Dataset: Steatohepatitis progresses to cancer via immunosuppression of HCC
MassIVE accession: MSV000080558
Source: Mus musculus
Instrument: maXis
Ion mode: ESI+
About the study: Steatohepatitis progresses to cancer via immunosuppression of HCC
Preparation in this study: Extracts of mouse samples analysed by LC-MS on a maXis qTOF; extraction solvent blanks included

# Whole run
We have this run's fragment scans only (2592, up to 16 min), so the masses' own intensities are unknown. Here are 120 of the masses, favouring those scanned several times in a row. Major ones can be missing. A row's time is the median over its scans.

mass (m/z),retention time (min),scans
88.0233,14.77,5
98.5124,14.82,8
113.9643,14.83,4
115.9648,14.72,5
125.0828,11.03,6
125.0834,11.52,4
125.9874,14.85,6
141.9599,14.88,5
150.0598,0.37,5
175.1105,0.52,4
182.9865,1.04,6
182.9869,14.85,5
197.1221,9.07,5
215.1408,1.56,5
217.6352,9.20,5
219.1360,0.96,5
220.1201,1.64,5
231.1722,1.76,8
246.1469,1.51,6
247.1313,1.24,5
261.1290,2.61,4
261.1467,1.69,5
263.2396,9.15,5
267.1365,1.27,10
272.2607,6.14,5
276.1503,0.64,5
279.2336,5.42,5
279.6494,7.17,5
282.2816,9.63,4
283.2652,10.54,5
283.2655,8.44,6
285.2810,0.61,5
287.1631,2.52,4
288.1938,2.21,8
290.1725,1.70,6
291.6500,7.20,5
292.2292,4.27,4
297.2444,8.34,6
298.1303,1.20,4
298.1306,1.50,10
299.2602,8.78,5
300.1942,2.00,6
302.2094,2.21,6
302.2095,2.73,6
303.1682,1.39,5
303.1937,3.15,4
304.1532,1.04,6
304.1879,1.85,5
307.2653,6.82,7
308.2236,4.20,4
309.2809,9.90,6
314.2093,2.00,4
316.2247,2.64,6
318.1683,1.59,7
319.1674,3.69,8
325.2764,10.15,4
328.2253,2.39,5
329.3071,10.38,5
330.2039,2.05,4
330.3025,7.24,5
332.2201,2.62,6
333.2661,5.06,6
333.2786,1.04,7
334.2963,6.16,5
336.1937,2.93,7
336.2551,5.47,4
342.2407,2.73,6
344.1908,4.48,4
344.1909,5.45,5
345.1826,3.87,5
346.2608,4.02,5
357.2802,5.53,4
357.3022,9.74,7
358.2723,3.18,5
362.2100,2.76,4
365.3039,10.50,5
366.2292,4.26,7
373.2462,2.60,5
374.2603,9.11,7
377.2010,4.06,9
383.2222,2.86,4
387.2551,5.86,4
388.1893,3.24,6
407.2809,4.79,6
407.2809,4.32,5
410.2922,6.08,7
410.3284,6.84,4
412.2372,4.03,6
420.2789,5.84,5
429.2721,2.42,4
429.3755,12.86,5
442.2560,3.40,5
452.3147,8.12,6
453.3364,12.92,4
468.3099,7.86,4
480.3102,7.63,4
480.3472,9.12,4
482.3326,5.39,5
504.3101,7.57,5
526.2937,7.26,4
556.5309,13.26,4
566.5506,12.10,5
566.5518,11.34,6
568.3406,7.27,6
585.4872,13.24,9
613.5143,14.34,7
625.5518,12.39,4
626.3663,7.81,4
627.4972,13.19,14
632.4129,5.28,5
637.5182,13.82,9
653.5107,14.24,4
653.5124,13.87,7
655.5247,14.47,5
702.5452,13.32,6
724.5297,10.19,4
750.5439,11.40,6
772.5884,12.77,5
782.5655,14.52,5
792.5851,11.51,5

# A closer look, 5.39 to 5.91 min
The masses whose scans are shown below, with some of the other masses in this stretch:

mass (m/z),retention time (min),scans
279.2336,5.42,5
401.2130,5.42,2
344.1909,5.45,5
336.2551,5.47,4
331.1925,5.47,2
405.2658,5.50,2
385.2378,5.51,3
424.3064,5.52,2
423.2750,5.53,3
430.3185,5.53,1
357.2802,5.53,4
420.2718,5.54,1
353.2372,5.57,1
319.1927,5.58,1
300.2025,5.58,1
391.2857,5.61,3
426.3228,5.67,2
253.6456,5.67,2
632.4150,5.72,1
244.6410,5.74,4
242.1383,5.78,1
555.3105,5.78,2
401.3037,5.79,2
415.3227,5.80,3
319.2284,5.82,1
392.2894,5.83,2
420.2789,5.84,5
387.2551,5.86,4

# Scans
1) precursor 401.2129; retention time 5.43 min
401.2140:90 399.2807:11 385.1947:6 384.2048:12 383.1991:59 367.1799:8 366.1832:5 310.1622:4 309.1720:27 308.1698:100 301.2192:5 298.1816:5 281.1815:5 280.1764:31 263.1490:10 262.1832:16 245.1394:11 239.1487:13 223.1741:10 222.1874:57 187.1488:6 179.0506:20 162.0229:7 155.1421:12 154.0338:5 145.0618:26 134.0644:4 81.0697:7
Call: C19H33N2O5S+; most likely C19H32N2O5S as [M+H]+. No structure assigned.
Peak assignments: 81.0697 C6H9+; 134.0644 C5H12NOS+; 145.0618 C5H9N2O3+; 154.0338 C7H8NOS+; 155.1421 C10H19O+; 162.0229 C5H8NO3S+; 187.1488 C14H19+; 222.1874 C14H24NO+; 239.1487 C14H23OS+; 263.1490 C16H23OS+; 280.1764 C16H26NOS+; 301.2192 C17H33O2S+ (loss of C2N2O3); 308.1698 C17H26NO2S+ (loss of C2H7NO3); 383.1991 C19H31N2O4S+ (loss of H2O); 401.2140 C19H33N2O5S+ precursor

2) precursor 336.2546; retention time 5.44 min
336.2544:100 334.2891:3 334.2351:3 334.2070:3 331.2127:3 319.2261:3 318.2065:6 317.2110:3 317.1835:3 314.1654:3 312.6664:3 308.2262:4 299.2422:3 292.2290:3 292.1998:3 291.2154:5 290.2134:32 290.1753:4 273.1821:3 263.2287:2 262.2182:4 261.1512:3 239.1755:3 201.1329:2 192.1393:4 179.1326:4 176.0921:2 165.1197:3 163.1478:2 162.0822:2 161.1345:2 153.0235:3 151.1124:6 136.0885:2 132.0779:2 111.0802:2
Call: Ion formula probably C20H34NO3+.
Peak assignments: 111.0802 C7H11O+; 151.1124 C10H15O+; 161.1345 C12H17+; 163.1478 C12H19+; 192.1393 C12H18NO+; 262.2182 C17H28NO+ (loss of C3H6O2); 290.2134 C18H28NO2+ (loss of C2H6O); 292.2290 C18H30NO2+ (loss of C2H4O); 308.2262 C18H30NO3+ (loss of C2H4); 319.2261 C20H31O3+ (loss of NH3); 336.2544 C20H34NO3+ precursor
Structure candidates for C20H33NO3 [M+H]+, most likely first: ethyl 4-(11-hydroxyundecylamino)benzoate, CCOC(=O)c1ccc(NCCCCCCCCCCCO)cc1 6%; CCOC(=O)CC1(CN2CC3(CCCCC3)CC2=O)CCCCC1 (in silico) 4%; something else 90%

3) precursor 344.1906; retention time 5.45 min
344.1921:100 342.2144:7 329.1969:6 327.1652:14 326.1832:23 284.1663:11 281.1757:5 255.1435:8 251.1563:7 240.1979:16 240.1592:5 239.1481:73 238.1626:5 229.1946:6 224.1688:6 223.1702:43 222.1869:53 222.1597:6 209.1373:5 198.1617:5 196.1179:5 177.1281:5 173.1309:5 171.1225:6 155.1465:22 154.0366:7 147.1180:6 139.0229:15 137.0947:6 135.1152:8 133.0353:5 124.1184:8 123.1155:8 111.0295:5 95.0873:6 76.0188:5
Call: C17H30NO4S+; most likely C17H29NO4S as [M+H]+. No structure assigned. This scan alone may not settle the call.
Peak assignments: 95.0873 C7H11+; 139.0229 C7H7OS+; 147.1180 C11H15+; 171.1225 C10H19S+; 177.1281 C12H17O+; 196.1179 C11H18NS+; 209.1373 C13H21S+; 222.1869 C14H24NO+; 223.1702 C14H23O2+; 239.1481 C14H23OS+; 240.1592 C13H22NO3+; 240.1979 C14H26NO2+; 255.1435 C14H23O2S+ (loss of C3H7NO2); 281.1757 C16H25O4+ (loss of CH5NS); 284.1663 C15H26NO2S+ (loss of C2H4O2); 326.1832 C17H28NO3S+ (loss of H2O); 327.1652 C17H27O4S+ (loss of NH3); 344.1921 C17H30NO4S+ precursor

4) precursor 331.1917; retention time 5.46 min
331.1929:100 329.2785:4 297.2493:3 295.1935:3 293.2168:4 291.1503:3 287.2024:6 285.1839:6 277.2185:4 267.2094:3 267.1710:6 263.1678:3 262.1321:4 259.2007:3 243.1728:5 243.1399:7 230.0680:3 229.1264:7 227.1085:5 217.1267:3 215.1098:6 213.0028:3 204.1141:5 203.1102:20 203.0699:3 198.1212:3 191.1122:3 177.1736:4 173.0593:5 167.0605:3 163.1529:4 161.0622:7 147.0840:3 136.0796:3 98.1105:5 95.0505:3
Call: Ion formula probably C20H27O4+.

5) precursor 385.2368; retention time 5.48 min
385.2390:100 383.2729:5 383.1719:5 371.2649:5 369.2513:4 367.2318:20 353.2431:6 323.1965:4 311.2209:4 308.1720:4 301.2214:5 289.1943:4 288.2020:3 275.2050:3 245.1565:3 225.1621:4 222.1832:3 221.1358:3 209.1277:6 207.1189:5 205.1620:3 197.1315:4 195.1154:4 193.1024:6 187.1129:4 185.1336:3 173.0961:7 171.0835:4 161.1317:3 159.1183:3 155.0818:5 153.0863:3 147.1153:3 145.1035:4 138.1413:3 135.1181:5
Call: Ion formula probably C24H33O4+. This scan alone may not settle the call.
Peak assignments: 135.1181 C10H15+; 145.1035 C11H13+; 159.1183 C12H15+; 161.1317 C12H17+; 173.0961 C12H13O+; 185.1336 C14H17+; 187.1129 C13H15O+; 193.1024 C15H13+; 195.1154 C15H15+; 197.1315 C15H17+; 205.1620 C14H21O+; 207.1189 C16H15+; 245.1565 C16H21O2+; 275.2050 C18H27O2+; 289.1943 C22H25+; 367.2318 C24H31O3+ (loss of H2O); 385.2390 C24H33O4+ precursor
Structure candidates for C24H32O4 [M+H]+, most likely first: CC12CCC(=O)CC1(O)C1CC1C1C2CCC2(C)C1C1CC1C21CCC(=O)O1 14%; Megestrol acetate, CC(=O)OC1(C(C)=O)CCC2C3C=C(C)C4=CC(=O)CCC4(C)C3CCC21C 5%; CC12CCC(O)C=C1CC(C=O)C1C2=CCC2(C)C1C1CC1C21CCC(O)O1 3%; CCC12CCC3C4CCC(=O)C=C4C(CO)CC3C1C1CC1C21CCC(=O)O1 3%; something else 75%

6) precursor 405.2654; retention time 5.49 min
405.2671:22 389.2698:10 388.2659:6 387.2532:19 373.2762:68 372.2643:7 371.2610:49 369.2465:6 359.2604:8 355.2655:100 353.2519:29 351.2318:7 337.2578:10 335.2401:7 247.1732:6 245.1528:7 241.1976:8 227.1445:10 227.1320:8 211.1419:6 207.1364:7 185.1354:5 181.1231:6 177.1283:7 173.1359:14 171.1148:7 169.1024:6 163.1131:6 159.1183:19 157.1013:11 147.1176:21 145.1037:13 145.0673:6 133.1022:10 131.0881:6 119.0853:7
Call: Composition C24H37O5+; not identified further.

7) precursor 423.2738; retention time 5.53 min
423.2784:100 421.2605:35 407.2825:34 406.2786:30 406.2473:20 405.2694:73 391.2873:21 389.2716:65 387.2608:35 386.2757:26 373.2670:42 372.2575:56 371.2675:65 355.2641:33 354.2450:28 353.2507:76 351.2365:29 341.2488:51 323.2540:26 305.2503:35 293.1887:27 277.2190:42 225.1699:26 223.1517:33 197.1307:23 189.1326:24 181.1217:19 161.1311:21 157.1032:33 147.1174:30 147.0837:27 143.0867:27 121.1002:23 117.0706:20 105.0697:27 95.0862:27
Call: Ion formula probably C24H39O6+. This scan alone may not settle the call.

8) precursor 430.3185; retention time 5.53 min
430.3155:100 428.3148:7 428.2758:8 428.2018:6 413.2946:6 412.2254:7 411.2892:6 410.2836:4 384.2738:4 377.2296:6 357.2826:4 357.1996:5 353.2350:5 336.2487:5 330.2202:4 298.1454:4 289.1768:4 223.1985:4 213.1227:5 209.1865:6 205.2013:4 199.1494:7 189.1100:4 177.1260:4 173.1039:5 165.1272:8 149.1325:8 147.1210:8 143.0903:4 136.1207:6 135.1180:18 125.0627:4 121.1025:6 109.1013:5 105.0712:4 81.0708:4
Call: Composition C23H44NO6+; not identified further. This scan alone may not settle the call.

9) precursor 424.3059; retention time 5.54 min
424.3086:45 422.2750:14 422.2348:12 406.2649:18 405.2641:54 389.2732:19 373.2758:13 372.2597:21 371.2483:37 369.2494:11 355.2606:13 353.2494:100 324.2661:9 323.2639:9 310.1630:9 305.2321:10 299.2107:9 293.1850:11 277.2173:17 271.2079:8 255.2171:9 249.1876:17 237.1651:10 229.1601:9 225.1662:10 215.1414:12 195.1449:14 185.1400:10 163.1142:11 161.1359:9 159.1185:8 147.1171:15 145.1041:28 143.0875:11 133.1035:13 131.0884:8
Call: Ion formula probably C24H42NO5+.

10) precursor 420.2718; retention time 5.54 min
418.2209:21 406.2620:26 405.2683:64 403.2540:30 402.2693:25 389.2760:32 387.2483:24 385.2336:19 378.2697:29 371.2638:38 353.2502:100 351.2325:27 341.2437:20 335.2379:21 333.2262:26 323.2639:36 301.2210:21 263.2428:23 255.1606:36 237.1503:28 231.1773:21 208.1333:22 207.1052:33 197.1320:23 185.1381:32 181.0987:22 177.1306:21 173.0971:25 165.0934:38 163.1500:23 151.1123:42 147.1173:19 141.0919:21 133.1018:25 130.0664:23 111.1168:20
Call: Ion formula probably C24H38NO5+. This scan alone may not settle the call.
Peak assignments: 111.1168 C8H15+; 130.0664 C9H8N+; 133.1018 C10H13+; 141.0919 C8H13O2+; 147.1173 C11H15+; 151.1123 C10H15O+; 163.1500 C12H19+; 165.0934 C10H13O2+; 173.0971 C12H13O+; 197.1320 C15H17+; 208.1333 C12H18NO2+; 231.1773 C16H23O+; 237.1503 C14H21O3+; 255.1606 C14H23O4+; 301.2210 C20H29O2+; 378.2697 C22H36NO4+ (loss of C2H2O); 402.2693 C24H36NO4+ (loss of H2O); 403.2540 C24H35O5+ (loss of NH3); 406.2620 C23H36NO5+ (loss of CH2)

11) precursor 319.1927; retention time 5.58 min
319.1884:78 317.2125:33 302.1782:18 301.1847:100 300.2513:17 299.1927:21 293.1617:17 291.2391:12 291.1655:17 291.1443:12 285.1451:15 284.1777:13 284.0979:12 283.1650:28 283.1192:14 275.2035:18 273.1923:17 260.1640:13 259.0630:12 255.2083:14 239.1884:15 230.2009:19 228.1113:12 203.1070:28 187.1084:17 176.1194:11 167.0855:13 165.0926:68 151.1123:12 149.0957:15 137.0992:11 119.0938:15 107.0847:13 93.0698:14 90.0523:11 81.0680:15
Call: Ion formula probably C19H27O4+. This scan alone may not settle the call.

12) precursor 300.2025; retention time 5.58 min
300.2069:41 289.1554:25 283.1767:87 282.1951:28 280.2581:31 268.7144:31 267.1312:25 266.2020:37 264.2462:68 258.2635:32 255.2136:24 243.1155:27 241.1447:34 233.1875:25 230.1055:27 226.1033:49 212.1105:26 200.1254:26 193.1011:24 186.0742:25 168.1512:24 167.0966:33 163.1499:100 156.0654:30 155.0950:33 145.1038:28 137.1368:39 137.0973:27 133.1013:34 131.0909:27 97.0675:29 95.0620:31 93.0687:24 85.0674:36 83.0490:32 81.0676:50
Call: Ion formula probably C16H30NO2S+. This scan alone may not settle the call.

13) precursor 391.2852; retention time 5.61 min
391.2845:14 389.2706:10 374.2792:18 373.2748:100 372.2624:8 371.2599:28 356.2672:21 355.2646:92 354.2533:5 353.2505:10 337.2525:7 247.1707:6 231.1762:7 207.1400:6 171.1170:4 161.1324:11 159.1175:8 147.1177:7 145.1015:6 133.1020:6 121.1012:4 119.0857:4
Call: Composition C24H39O4+; not identified further. Likely class: Steroids and steroid derivatives.
Peak assignments: 119.0857 C9H11+; 121.1012 C9H13+; 133.1020 C10H13+; 145.1015 C11H13+; 147.1177 C11H15+; 159.1175 C12H15+; 161.1324 C12H17+; 171.1170 C13H15+; 207.1400 C13H19O2+; 231.1762 C16H23O+; 247.1707 C16H23O2+; 337.2525 C24H33O+ (loss of 3 H2O); 355.2646 C24H35O2+ (loss of 2 H2O); 373.2748 C24H37O3+ (loss of H2O); 391.2845 C24H39O4+ precursor
Structure candidates, most likely first: 3beta-Hydroxy-11-oxo-5beta-cholan-24-oic Acid, CC(CCC(=O)O)C1CCC2C3CCC4CC(O)CCC4(C)C3C(=O)CC12C as [M+H]+ 6%; cholic acid, CC(CCC(=O)O)C1CCC2C3C(O)CC4CC(O)CCC4(C)C3CC(O)C12C as [M+H-H2O]+ 4%; 3a,7k-chenodeoxy-cholic-acid, CC(CCC(=O)O)C1CCC2C3C(=O)CC4CC(O)CCC4(C)C3CCC12C as [M+H]+ 4%; something else 86%

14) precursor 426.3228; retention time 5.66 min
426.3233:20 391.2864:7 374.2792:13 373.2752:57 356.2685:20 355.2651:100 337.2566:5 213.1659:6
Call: [M+NH4]+ of C24H40O5: cholic acid, CC(CCC(=O)O)C1CCC2C3C(O)CC4CC(O)CCC4(C)C3CC(O)C12C, or an isomer much like it. Likely class: Steroids and steroid derivatives.
Peak assignments: 213.1659 C16H21+; 337.2566 C24H33O+; 355.2651 C24H35O2+; 373.2752 C24H37O3+ (loss of 2 H2O + NH3); 391.2864 C24H39O4+ (loss of H2O + NH3); 426.3233 C24H44NO5+ precursor
Structure candidates for C24H40O5 [M+NH4]+, most likely first: cholic acid, CC(CCC(=O)O)C1CCC2C3C(O)CC4CC(O)CCC4(C)C3CC(O)C12C 45%; Muricholic acid, CC(CCC(=O)O)C1CCC2C3C(O)C(O)C4CC(O)CCC4(C)C3CCC12C 10%; CC(CCC(=O)O)C1C(O)CC2C3C(O)CC4CCCCC4(C)C3CC(O)C21C 7%; CC(CCC(=O)O)C1CC(O)C2C3CCC4CC(O)CCC4(C)C3C(O)CC12C 5%; 1,3,12-Trihydroxycholan-24-oic acid, CC(CCC(=O)O)C1CCC2C3CCC4CC(O)CC(O)C4(C)C3CC(O)C12C 4%; something else 29%

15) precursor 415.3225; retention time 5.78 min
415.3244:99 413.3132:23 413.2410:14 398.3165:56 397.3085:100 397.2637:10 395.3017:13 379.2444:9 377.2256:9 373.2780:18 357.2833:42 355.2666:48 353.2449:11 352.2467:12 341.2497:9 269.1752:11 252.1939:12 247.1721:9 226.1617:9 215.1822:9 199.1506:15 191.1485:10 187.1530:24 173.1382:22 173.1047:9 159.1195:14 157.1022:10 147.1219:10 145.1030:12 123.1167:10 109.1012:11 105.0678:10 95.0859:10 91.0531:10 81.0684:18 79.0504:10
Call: Ion formula probably C27H43O3+.
Peak assignments: 81.0684 C6H9+; 91.0531 C7H7+; 95.0859 C7H11+; 109.1012 C8H13+; 123.1167 C9H15+; 145.1030 C11H13+; 157.1022 C12H13+; 159.1195 C12H15+; 199.1506 C15H19+; 215.1822 C16H23+; 247.1721 C16H23O2+; 341.2497 C23H33O2+ (loss of C4H10O); 355.2666 C24H35O2+ (loss of C3H8O); 357.2833 C24H37O2+ (loss of C3H6O); 373.2780 C24H37O3+ (loss of C3H6); 397.3085 C27H41O2+ (loss of H2O); 415.3244 C27H43O3+ precursor

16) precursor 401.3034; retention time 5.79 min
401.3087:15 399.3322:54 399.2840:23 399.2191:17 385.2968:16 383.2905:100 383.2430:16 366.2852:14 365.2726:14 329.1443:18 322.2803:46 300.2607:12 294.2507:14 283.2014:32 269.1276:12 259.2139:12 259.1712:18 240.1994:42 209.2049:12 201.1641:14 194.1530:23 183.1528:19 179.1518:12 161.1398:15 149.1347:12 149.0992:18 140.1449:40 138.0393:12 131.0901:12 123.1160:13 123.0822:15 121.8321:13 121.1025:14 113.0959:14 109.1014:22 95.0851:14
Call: Ion formula probably C26H41O3+. Much of the strong signal is not assigned to this ion.

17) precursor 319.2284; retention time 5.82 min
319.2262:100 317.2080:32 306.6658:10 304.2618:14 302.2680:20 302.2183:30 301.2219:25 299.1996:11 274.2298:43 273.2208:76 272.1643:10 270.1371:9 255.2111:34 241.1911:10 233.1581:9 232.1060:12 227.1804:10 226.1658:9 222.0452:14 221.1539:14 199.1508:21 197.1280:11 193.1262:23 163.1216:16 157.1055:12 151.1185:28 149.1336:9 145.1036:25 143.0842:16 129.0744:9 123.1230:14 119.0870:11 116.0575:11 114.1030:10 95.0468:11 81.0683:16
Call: Composition C20H31O3+; not identified further.

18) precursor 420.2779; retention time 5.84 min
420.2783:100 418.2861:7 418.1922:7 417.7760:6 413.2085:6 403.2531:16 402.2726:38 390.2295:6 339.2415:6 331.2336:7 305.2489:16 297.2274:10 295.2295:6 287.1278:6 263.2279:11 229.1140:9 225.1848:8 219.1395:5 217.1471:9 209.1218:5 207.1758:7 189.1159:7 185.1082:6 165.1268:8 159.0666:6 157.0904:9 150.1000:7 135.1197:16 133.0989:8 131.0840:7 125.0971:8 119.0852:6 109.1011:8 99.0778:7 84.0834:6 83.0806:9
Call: C21H42NO5S+; most likely C21H41NO5S as [M+H]+. No structure assigned. This scan alone may not settle the call.
Peak assignments: 109.1011 C8H13+; 119.0852 C9H11+; 125.0971 C8H13O+; 159.0666 C7H11O4+; 165.1268 C11H17O+; 207.1758 C14H23O+; 209.1218 C9H21O3S+; 219.1395 C14H19O2+; 225.1848 C14H25O2+; 295.2295 C18H31O3+; 297.2274 C18H33OS+; 331.2336 C18H35O3S+ (loss of C3H7NO2); 390.2295 C19H36NO5S+ (loss of C2H6); 402.2726 C21H40NO4S+ (loss of H2O); 403.2531 C21H39O5S+ (loss of NH3); 420.2783 C21H42NO5S+ precursor

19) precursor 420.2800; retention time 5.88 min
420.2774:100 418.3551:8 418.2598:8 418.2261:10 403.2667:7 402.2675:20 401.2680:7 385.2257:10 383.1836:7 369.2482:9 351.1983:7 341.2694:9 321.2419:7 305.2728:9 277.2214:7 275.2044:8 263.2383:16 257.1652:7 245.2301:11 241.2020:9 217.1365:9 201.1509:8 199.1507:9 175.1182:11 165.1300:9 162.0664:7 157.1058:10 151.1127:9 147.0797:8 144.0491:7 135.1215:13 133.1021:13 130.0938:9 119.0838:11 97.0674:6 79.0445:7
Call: Ion formula probably C21H42NO5S+. This scan alone may not settle the call.

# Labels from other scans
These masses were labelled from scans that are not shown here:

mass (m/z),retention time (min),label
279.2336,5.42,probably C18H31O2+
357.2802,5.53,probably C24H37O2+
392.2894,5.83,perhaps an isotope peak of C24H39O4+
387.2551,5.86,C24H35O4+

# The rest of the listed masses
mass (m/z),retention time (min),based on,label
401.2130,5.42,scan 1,probably C19H32N2O5S [M+H]+
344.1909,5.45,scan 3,probably C17H29NO4S [M+H]+
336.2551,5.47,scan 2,tentatively C20H34NO3+
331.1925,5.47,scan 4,tentatively C20H27O4+
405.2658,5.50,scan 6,probably C24H37O5+
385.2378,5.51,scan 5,tentatively C24H33O4+
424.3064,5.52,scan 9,tentatively C24H42NO5+
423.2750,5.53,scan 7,tentatively C24H39O6+
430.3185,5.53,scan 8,probably C23H44NO6+
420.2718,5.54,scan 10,tentatively C24H38NO5+
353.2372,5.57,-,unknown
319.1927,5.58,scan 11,tentatively C19H27O4+
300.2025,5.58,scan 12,tentatively C16H30NO2S+
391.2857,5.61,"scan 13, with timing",probably [M+H-H2O]+ of the molecule that gives 426.3228 (cholic acid or an isomer)
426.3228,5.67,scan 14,"cholic acid or an isomer, C24H40O5 [M+NH4]+"
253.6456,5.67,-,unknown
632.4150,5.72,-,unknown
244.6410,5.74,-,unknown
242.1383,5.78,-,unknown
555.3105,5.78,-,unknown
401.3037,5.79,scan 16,tentatively C26H41O3+ (the spectrum may be mixed)
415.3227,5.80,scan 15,tentatively C27H43O3+
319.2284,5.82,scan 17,probably C20H31O3+
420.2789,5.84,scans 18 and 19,probably C21H41NO5S [M+H]+

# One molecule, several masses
- At 5.67 min, 2 masses probably come from one molecule, cholic acid or an isomer (C24H40O5): 426.3228 [M+NH4]+ and 391.2857 [M+H-H2O]+.